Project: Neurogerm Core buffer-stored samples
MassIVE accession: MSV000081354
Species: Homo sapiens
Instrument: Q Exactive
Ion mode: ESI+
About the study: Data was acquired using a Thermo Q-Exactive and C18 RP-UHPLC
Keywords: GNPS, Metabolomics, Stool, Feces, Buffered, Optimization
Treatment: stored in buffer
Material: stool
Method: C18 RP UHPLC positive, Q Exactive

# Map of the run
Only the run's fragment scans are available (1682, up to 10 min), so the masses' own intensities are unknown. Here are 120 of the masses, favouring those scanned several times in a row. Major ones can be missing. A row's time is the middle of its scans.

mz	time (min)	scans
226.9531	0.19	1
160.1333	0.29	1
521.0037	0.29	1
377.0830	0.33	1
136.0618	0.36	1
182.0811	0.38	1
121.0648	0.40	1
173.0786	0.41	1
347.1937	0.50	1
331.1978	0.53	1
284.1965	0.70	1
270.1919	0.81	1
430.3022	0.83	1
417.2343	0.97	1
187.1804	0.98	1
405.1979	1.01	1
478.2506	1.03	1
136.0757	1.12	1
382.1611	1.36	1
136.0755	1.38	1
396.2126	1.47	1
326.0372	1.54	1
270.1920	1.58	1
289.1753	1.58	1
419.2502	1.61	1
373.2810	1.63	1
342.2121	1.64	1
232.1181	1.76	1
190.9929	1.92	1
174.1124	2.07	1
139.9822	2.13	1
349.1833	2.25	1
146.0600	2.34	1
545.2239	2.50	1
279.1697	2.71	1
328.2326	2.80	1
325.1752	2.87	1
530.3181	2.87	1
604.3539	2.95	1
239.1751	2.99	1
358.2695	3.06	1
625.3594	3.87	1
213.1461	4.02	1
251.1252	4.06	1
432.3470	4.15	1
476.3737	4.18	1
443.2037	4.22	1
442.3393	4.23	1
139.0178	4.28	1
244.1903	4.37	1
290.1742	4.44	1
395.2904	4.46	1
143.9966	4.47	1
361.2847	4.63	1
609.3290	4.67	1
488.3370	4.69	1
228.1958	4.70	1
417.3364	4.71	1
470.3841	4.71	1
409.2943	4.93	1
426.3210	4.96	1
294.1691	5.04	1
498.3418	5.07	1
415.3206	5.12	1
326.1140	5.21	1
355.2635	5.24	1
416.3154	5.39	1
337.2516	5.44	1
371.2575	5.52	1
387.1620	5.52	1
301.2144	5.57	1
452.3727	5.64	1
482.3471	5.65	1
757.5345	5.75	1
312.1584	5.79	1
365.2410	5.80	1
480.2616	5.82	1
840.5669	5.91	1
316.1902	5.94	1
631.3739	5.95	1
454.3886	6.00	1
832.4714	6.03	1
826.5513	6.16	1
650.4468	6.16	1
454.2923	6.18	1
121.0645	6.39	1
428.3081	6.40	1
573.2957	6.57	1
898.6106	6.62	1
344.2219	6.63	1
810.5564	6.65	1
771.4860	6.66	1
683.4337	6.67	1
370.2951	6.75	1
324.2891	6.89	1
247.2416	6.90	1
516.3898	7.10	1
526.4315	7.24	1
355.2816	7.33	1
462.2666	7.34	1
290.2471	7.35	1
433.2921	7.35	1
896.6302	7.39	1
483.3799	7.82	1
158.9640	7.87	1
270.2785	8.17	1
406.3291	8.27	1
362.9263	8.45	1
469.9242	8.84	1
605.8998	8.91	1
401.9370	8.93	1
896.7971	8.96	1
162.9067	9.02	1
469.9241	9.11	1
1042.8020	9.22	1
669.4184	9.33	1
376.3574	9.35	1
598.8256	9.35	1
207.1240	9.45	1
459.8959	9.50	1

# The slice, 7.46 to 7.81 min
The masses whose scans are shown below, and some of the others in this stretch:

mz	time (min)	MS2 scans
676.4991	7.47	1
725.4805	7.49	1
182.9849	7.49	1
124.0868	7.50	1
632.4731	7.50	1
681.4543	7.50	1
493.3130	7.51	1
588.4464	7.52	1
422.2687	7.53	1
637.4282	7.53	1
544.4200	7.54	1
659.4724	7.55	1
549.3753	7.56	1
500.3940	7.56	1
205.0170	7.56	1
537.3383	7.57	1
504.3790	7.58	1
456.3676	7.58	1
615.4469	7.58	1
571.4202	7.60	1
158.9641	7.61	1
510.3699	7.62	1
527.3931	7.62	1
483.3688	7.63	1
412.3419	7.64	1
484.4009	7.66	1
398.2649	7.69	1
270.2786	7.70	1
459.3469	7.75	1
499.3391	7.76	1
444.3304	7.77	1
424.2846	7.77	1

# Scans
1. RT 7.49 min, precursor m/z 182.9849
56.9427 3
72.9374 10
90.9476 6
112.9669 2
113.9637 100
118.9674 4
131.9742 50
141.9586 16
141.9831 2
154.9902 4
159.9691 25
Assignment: Reads as inorganic or metal-containing ion.

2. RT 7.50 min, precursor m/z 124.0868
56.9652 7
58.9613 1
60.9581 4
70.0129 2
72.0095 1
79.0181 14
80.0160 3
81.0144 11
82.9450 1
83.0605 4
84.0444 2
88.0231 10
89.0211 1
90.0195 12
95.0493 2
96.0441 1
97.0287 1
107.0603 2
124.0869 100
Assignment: Tentative composition C6H10N3+.

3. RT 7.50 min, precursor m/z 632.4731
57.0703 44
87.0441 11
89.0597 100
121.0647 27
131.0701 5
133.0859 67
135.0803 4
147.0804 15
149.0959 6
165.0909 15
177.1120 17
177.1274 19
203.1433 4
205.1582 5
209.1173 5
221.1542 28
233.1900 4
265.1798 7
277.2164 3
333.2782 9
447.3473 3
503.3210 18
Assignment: Likely formula C34H62O9 ([M+NH4]+, ion C34H66NO9+). Class: Benzene and substituted derivatives.
Assigned peaks: m/z 503.3210 C26H47O9+; m/z 333.2782 C22H37O2+; m/z 265.1798 C16H25O3+; m/z 221.1542 C14H21O2+; m/z 209.1173 C12H17O3+; m/z 205.1582 C14H21O+; m/z 177.1274 C12H17O+; m/z 165.0909 C10H13O2+; m/z 149.0959 C10H13O+; m/z 147.0804 C10H11O+; m/z 135.0803 C9H11O+; m/z 131.0701 C6H11O3+; m/z 121.0647 C8H9O+; m/z 87.0441 C4H7O2+; m/z 57.0703 C4H9+

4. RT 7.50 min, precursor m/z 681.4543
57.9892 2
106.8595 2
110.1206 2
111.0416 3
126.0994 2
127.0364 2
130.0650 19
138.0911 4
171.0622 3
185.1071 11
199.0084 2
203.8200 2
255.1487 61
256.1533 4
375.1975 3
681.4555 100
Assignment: The ion is C36H66NaO10+. Another ion of the same compound would help confirm this.

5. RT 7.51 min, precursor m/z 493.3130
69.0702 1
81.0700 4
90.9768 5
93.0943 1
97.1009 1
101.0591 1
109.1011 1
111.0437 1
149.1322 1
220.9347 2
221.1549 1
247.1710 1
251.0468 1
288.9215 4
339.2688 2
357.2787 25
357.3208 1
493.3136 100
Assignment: [M+Na]+ of C26H46O7, probably CC(C)(C)CC(C)(C)c1ccc(OCCOCCOCCOCCOCCOCCO)cc1. Class: Benzene and substituted derivatives. Another ion of the same compound would help confirm this.
Assigned peaks: m/z 493.3136 C26H46NaO7+ (precursor); m/z 357.2787 C24H37O2+; m/z 339.2688 C24H35O+; m/z 149.1322 C11H17+; m/z 111.0437 C6H7O2+; m/z 109.1011 C8H13+; m/z 101.0591 C5H9O2+; m/z 97.1009 C7H13+; m/z 81.0700 C6H9+

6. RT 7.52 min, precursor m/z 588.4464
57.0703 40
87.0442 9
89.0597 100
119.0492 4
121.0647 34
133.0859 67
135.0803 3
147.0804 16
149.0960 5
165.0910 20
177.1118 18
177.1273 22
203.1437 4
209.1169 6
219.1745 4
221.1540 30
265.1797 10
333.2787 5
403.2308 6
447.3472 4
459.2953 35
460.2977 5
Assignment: Likely formula C32H58O8 ([M+NH4]+, ion C32H62NO8+). Class: Benzene and substituted derivatives.
Assigned peaks: m/z 459.2953 C24H43O8+; m/z 403.2308 C20H35O8+; m/z 265.1797 C16H25O3+; m/z 221.1540 C14H21O2+; m/z 209.1169 C12H17O3+; m/z 177.1273 C12H17O+; m/z 165.0910 C10H13O2+; m/z 149.0960 C10H13O+; m/z 147.0804 C10H11O+; m/z 121.0647 C8H9O+; m/z 87.0442 C4H7O2+; m/z 57.0703 C4H9+

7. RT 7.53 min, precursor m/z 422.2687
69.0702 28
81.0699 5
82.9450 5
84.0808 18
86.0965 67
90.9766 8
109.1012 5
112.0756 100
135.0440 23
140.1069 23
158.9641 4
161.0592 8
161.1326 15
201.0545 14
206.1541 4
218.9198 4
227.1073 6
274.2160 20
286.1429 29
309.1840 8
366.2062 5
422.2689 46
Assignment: Likely formula C27H35NO3 ([M+H]+, ion C27H36NO3+).
Chance of each structure for C27H35NO3 [M+H]+: CC(C)=CCCC1=CCC(C=Cc2ccc3c(c2)OCO3)C(C(=O)N2CCCCC2)C1 (in silico) 0.10; not listed 0.90
Assigned peaks: m/z 422.2689 C27H36NO3+ (precursor); m/z 366.2062 C23H28NO3+; m/z 309.1840 C21H25O2+; m/z 286.1429 C17H20NO3+; m/z 274.2160 C18H28NO+; m/z 227.1073 C15H15O2+; m/z 201.0545 C12H9O3+; m/z 161.1326 C12H17+; m/z 161.0592 C10H9O2+; m/z 140.1069 C8H14NO+; m/z 135.0440 C8H7O2+; m/z 112.0756 C6H10NO+; m/z 109.1012 C8H13+; m/z 86.0965 C5H12N+; m/z 84.0808 C5H10N+; m/z 81.0699 C6H9+; m/z 69.0702 C5H9+

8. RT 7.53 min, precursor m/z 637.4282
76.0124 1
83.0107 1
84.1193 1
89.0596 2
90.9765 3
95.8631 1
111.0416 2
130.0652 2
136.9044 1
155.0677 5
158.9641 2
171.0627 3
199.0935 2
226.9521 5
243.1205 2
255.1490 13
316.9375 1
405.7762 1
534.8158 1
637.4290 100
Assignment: Comes out with scan 3, and the two masses fit one molecule, C34H62O9, as [M+NH4]+ there and [M+Na]+ here. The ion is then C34H62NaO9+.

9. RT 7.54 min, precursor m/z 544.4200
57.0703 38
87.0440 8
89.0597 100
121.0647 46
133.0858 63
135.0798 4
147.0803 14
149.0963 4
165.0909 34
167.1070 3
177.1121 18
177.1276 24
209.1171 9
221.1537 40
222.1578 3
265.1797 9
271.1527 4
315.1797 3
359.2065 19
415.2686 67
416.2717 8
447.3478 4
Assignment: The ion is C30H58NO7+. Class: Benzene and substituted derivatives.
Assigned peaks: m/z 415.2686 C22H39O7+; m/z 359.2065 C18H31O7+; m/z 265.1797 C16H25O3+; m/z 221.1537 C14H21O2+; m/z 209.1171 C12H17O3+; m/z 177.1276 C12H17O+; m/z 165.0909 C10H13O2+; m/z 149.0963 C10H13O+; m/z 147.0803 C10H11O+; m/z 135.0798 C9H11O+; m/z 121.0647 C8H9O+; m/z 87.0440 C4H7O2+; m/z 57.0703 C4H9+

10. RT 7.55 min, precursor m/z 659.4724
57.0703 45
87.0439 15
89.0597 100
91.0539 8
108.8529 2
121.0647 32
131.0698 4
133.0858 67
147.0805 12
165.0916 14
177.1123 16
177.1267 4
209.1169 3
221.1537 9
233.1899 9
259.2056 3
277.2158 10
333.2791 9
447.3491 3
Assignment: The ion is C36H67O10+. Another ion of the same compound would help confirm this.
Assigned peaks: m/z 333.2791 C22H37O2+; m/z 277.2158 C18H29O2+; m/z 233.1899 C16H25O+; m/z 221.1537 C14H21O2+; m/z 177.1267 C12H17O+; m/z 165.0916 C10H13O2+; m/z 147.0805 C10H11O+; m/z 121.0647 C8H9O+; m/z 91.0539 C7H7+; m/z 87.0439 C4H7O2+; m/z 57.0703 C4H9+

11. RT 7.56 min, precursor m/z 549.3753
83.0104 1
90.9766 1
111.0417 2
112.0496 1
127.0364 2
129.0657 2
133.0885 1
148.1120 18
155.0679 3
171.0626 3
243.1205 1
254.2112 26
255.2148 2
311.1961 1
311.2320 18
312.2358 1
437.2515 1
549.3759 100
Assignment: The ion is C30H54NaO7+. Another ion of the same compound would help confirm this.

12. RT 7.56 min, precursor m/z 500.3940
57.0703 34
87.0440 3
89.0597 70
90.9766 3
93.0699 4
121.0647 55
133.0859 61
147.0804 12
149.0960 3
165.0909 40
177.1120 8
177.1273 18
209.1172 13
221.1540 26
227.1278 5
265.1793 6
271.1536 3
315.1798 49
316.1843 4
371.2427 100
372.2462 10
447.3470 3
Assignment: Likely formula C28H50O6 ([M+NH4]+, ion C28H54NO6+).
Assigned peaks: m/z 371.2427 C20H35O6+; m/z 315.1798 C16H27O6+; m/z 265.1793 C16H25O3+; m/z 227.1278 C12H19O4+; m/z 221.1540 C14H21O2+; m/z 209.1172 C12H17O3+; m/z 177.1273 C12H17O+; m/z 165.0909 C10H13O2+; m/z 147.0804 C10H11O+; m/z 121.0647 C8H9O+; m/z 57.0703 C4H9+

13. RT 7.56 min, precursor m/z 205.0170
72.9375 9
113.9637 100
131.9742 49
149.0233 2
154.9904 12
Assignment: Reads as inorganic or metal-containing ion.

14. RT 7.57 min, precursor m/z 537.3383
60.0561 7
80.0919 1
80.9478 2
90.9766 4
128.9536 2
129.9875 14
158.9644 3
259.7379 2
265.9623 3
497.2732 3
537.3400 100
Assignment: Tentatively CC(C)(C)CC(C)(C)c1ccc(OCCOCCOCCOCCOCCOCCOCCO)cc1 (C28H50O8, [M+Na]+). Another ion of the same compound would help confirm this.

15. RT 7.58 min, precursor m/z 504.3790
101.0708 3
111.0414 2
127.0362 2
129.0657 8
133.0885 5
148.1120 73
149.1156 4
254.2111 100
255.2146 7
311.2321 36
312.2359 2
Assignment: Fragments with one fitting formula: 148.1120 C10H14N+, 129.0657 C5H9N2O2+. Formula candidates: C29H50N3O4+, score 0.30. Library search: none.

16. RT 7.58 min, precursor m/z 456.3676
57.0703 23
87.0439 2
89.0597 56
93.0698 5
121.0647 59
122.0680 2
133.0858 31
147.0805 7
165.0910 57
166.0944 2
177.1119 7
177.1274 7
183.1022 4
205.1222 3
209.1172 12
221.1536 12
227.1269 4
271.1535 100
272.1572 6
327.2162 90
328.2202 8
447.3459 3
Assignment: Likely formula C26H46O5 ([M+NH4]+, ion C26H50NO5+).
Assigned peaks: m/z 327.2162 C18H31O5+; m/z 271.1535 C14H23O5+; m/z 221.1536 C14H21O2+; m/z 209.1172 C12H17O3+; m/z 183.1022 C10H15O3+; m/z 177.1274 C12H17O+; m/z 165.0910 C10H13O2+; m/z 147.0805 C10H11O+; m/z 121.0647 C8H9O+; m/z 93.0698 C7H9+; m/z 57.0703 C4H9+

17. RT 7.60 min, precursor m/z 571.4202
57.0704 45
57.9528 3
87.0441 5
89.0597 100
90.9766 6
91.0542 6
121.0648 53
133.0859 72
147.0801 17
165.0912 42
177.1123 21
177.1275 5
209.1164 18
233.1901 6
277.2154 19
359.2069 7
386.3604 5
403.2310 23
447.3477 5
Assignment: Likely formula C32H58O8 ([M+H]+, ion C32H59O8+). Class: Benzene and substituted derivatives.
Assigned peaks: m/z 403.2310 C20H35O8+; m/z 359.2069 C18H31O7+; m/z 277.2154 C18H29O2+; m/z 233.1901 C16H25O+; m/z 209.1164 C12H17O3+; m/z 177.1275 C12H17O+; m/z 165.0912 C10H13O2+; m/z 147.0801 C10H11O+; m/z 121.0648 C8H9O+; m/z 91.0542 C7H7+; m/z 87.0441 C4H7O2+; m/z 57.0704 C4H9+

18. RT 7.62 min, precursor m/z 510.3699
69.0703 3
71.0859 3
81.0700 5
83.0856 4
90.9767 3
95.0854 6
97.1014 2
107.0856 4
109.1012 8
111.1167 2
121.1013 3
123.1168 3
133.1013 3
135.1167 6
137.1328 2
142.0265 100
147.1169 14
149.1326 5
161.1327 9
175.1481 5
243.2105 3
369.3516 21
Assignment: C29H52NO4P, [M+H]+, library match (level 2). SMILES CC(C)CCCC(C)C1CCC2C3CC=C4CC(OP(=O)(O)OCCN)CCC4(C)C3CCC12C.
Assigned peaks: m/z 369.3516 C27H45+ (*C1CCC2(C)C(=CCC3C2CCC2(C)C(C(C)CCCC(C)C)CCC32)C1); m/z 243.2105 C18H27+; m/z 175.1481 C13H19+; m/z 161.1327 C12H17+; m/z 149.1326 C11H17+; m/z 147.1169 C11H15+; m/z 142.0265 C2H9NO4P+; m/z 137.1328 C10H17+; m/z 135.1167 C10H15+; m/z 133.1013 C10H13+; m/z 123.1168 C9H15+; m/z 121.1013 C9H13+; m/z 111.1167 C8H15+; m/z 109.1012 C8H13+; m/z 107.0856 C8H11+; m/z 97.1014 C7H13+; m/z 95.0854 C7H11+; m/z 83.0856 C6H11+; m/z 81.0700 C6H9+; m/z 71.0859 C5H11+ (*CCC(C)C); m/z 69.0703 C5H9+

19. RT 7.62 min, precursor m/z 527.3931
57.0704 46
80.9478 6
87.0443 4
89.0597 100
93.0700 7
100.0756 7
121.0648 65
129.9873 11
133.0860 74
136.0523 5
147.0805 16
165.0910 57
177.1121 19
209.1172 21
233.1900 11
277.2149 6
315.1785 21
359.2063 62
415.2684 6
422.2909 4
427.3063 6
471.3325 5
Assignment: Likely formula C30H54O7 ([M+H]+, ion C30H55O7+). Class: Benzene and substituted derivatives.
Chance of each structure for C30H54O7 [M+H]+: CC(C)(C)CC(C)(C)c1ccc(OCCOCCOCCOCCOCCOCCOC(C)(C)C)cc1 (in silico) 0.09; CCCCOCCOCCOCCOCCOCCOCCOc1ccc(C(C)(C)CC(C)(C)C)cc1 (in silico) 0.04; not listed 0.87
Assigned peaks: m/z 471.3325 C26H47O7+; m/z 427.3063 C24H43O6+; m/z 415.2684 C22H39O7+; m/z 359.2063 C18H31O7+; m/z 277.2149 C18H29O2+; m/z 233.1900 C16H25O+; m/z 209.1172 C12H17O3+; m/z 165.0910 C10H13O2+; m/z 147.0805 C10H11O+; m/z 121.0648 C8H9O+; m/z 93.0700 C7H9+; m/z 87.0443 C4H7O2+; m/z 57.0704 C4H9+

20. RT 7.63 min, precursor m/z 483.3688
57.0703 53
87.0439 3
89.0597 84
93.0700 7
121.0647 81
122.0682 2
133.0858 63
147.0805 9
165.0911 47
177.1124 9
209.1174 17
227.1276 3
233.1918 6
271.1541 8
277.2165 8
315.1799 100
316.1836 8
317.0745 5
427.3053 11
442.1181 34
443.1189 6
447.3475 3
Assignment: Elutes with scan 12, and the two masses fit one molecule, C28H50O6, as [M+NH4]+ there and [M+H]+ here. So this ion is probably C28H51O6+.
Assigned peaks: m/z 427.3053 C24H43O6+; m/z 315.1799 C16H27O6+; m/z 277.2165 C18H29O2+; m/z 271.1541 C14H23O5+; m/z 209.1174 C12H17O3+; m/z 165.0911 C10H13O2+; m/z 147.0805 C10H11O+; m/z 121.0647 C8H9O+; m/z 93.0700 C7H9+; m/z 57.0703 C4H9+

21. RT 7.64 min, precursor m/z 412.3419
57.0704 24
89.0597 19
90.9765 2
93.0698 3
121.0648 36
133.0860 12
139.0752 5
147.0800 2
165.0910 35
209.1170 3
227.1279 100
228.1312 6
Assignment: Likely formula C24H42O4 ([M+NH4]+, ion C24H46NO4+).
Chance of each structure for C24H42O4 [M+NH4]+: 2-[2-(2-dodecoxyethoxy)ethoxy]ethoxybenzene, CCCCCCCCCCCCOCCOCCOCCOc1ccccc1 0.26; not listed 0.74
Assigned peaks: m/z 227.1279 C12H19O4+; m/z 165.0910 C10H13O2+; m/z 139.0752 C8H11O2+; m/z 121.0648 C8H9O+; m/z 57.0704 C4H9+

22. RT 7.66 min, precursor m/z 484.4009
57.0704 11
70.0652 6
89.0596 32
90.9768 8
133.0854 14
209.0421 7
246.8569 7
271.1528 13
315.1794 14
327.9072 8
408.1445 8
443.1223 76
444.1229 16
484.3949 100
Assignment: Fragments with one fitting formula: 89.0596 C4H9O2+, 70.0652 C4H8N+, 57.0704 C4H9+. No formula scored well. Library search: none.

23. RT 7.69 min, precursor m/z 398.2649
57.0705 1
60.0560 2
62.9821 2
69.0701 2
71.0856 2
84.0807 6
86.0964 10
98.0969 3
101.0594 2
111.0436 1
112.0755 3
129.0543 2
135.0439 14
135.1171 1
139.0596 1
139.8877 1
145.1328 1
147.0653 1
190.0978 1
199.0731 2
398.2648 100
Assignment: Fragments with one fitting formula: 135.1171 C10H15+, 98.0969 C6H12N+, 86.0964 C5H12N+, 84.0807 C5H10N+, 71.0856 C5H11+, 69.0701 C5H9+, 57.0705 C4H9+. No formula scored well. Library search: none.

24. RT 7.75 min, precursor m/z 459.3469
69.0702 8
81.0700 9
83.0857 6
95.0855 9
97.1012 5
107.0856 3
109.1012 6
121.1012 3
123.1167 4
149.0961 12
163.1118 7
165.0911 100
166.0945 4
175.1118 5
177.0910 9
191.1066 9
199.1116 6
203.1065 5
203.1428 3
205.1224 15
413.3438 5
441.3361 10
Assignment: The ion is C29H47O4+. Class: Prenol lipids.
Assigned peaks: m/z 441.3361 C29H45O3+; m/z 205.1224 C13H17O2+; m/z 203.1065 C13H15O2+; m/z 199.1116 C14H15O+; m/z 191.1066 C12H15O2+; m/z 177.0910 C11H13O2+; m/z 175.1118 C12H15O+; m/z 165.0911 C10H13O2+; m/z 163.1118 C11H15O+; m/z 149.0961 C10H13O+; m/z 109.1012 C8H13+; m/z 97.1012 C7H13+; m/z 95.0855 C7H11+; m/z 83.0857 C6H11+; m/z 81.0700 C6H9+; m/z 69.0702 C5H9+

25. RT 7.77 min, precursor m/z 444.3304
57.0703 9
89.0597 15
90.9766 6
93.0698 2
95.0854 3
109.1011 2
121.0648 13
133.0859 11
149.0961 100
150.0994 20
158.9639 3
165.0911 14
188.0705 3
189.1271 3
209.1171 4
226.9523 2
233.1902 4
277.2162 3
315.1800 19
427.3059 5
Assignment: Tentative composition C24H46NO6+.
Assigned peaks: m/z 427.3059 C24H43O6+; m/z 315.1800 C16H27O6+; m/z 209.1171 C12H17O3+; m/z 165.0911 C10H13O2+; m/z 149.0961 C10H13O+; m/z 121.0648 C8H9O+; m/z 57.0703 C4H9+

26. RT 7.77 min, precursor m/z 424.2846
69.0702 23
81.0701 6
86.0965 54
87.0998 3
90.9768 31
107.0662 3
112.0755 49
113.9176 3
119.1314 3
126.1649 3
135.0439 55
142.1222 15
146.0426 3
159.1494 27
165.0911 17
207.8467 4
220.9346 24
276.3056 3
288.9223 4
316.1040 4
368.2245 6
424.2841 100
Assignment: Formula candidates: C27H38NO3+, score 0.64. If right, neutral C27H37NO3, [M+H]+. Under C27H38NO3+: fragment formulas: 165.0911 C10H13O2+, 142.1222 C8H16NO+, 135.0439 C8H7O2+, 112.0755 C6H10NO+, 86.0965 C5H12N+, 81.0701 C6H9+, 69.0702 C5H9+. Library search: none.

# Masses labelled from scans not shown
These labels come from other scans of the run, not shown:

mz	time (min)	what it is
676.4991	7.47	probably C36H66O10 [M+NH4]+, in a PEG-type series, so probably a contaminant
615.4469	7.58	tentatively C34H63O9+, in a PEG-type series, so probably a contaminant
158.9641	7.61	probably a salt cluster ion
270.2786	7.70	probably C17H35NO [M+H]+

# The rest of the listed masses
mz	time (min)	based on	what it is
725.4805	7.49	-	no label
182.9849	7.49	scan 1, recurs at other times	probably an inorganic or metal-containing ion (perhaps background, or a peak's tail)
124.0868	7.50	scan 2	tentatively C6H10N3+
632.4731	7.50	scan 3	probably C34H62O9 [M+NH4]+, in a PEG-type series, so probably a contaminant
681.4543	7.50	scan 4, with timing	probably [M+Na]+ of the molecule that gives 676.4991 (C36H66O10), in a PEG-type series, so probably a contaminant
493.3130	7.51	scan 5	likely CC(C)(C)CC(C)(C)c1ccc(OCCOCCOCCOCCOCCOCCO)cc1, C26H46O7 [M+Na]+, usually a lab contaminant
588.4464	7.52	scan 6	probably C32H58O8 [M+NH4]+, in a PEG-type series, so probably a contaminant
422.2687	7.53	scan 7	probably C27H35NO3 [M+H]+
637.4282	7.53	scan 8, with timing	probably [M+Na]+ of the molecule that gives 632.4731 (C34H62O9), in a PEG-type series, so probably a contaminant
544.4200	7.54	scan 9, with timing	probably [M+NH4]+ of the molecule that gives 527.3931 (C30H54O7), in a PEG-type series, so probably a contaminant
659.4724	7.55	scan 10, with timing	probably [M+H]+ of the molecule that gives 676.4991 (C36H66O10), in a PEG-type series, so probably a contaminant
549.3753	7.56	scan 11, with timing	probably [M+Na]+ of the molecule that gives 527.3931 (C30H54O7), in a PEG-type series, so probably a contaminant
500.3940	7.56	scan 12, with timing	probably [M+NH4]+ of the molecule that gives 483.3688 (C28H50O6), in a PEG-type series, so probably a contaminant
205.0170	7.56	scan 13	probably an inorganic or metal-containing ion
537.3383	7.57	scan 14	tentatively CC(C)(C)CC(C)(C)c1ccc(OCCOCCOCCOCCOCCOCCOCCO)cc1, C28H50O8 [M+Na]+, usually a lab contaminant
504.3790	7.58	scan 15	no label
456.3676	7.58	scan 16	probably C26H46O5 [M+NH4]+, in a PEG-type series, so probably a contaminant
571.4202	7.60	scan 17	probably C32H58O8 [M+H]+, in a PEG-type series, so probably a contaminant
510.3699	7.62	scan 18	putatively CC(C)CCCC(C)C1CCC2C3CC=C4CC(OP(=O)(O)OCCN)CCC4(C)C3CCC12C, C29H52NO4P [M+H]+
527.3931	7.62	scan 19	probably C30H54O7 [M+H]+, in a PEG-type series, so probably a contaminant
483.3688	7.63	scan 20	probably C28H50O6 [M+H]+, in a PEG-type series, so probably a contaminant
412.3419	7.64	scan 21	probably C24H42O4 [M+NH4]+, in a PEG-type series, so probably a contaminant
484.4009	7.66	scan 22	no label
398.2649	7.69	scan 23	no label
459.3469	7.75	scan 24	C29H47O4+
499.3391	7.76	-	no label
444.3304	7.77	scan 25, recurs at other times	tentatively C24H46NO6+ (perhaps background, or a peak's tail)
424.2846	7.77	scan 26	no label

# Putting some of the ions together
- At 7.47 min, 3 masses probably come from one molecule, C36H66O10, in a PEG-type series, so probably a contaminant: 676.4991 [M+NH4]+, 659.4724 [M+H]+ and 681.4543 [M+Na]+.
- At 7.50 min, 2 masses probably come from one molecule, C34H62O9, in a PEG-type series, so probably a contaminant: 632.4731 [M+NH4]+ and 637.4282 [M+Na]+.
- At 7.62 min, 3 masses probably come from one molecule, C30H54O7, in a PEG-type series, so probably a contaminant: 527.3931 [M+H]+, 549.3753 [M+Na]+ and 544.4200 [M+NH4]+.
- At 7.63 min, 2 masses probably come from one molecule, C28H50O6, in a PEG-type series, so probably a contaminant: 483.3688 [M+H]+ and 500.3940 [M+NH4]+.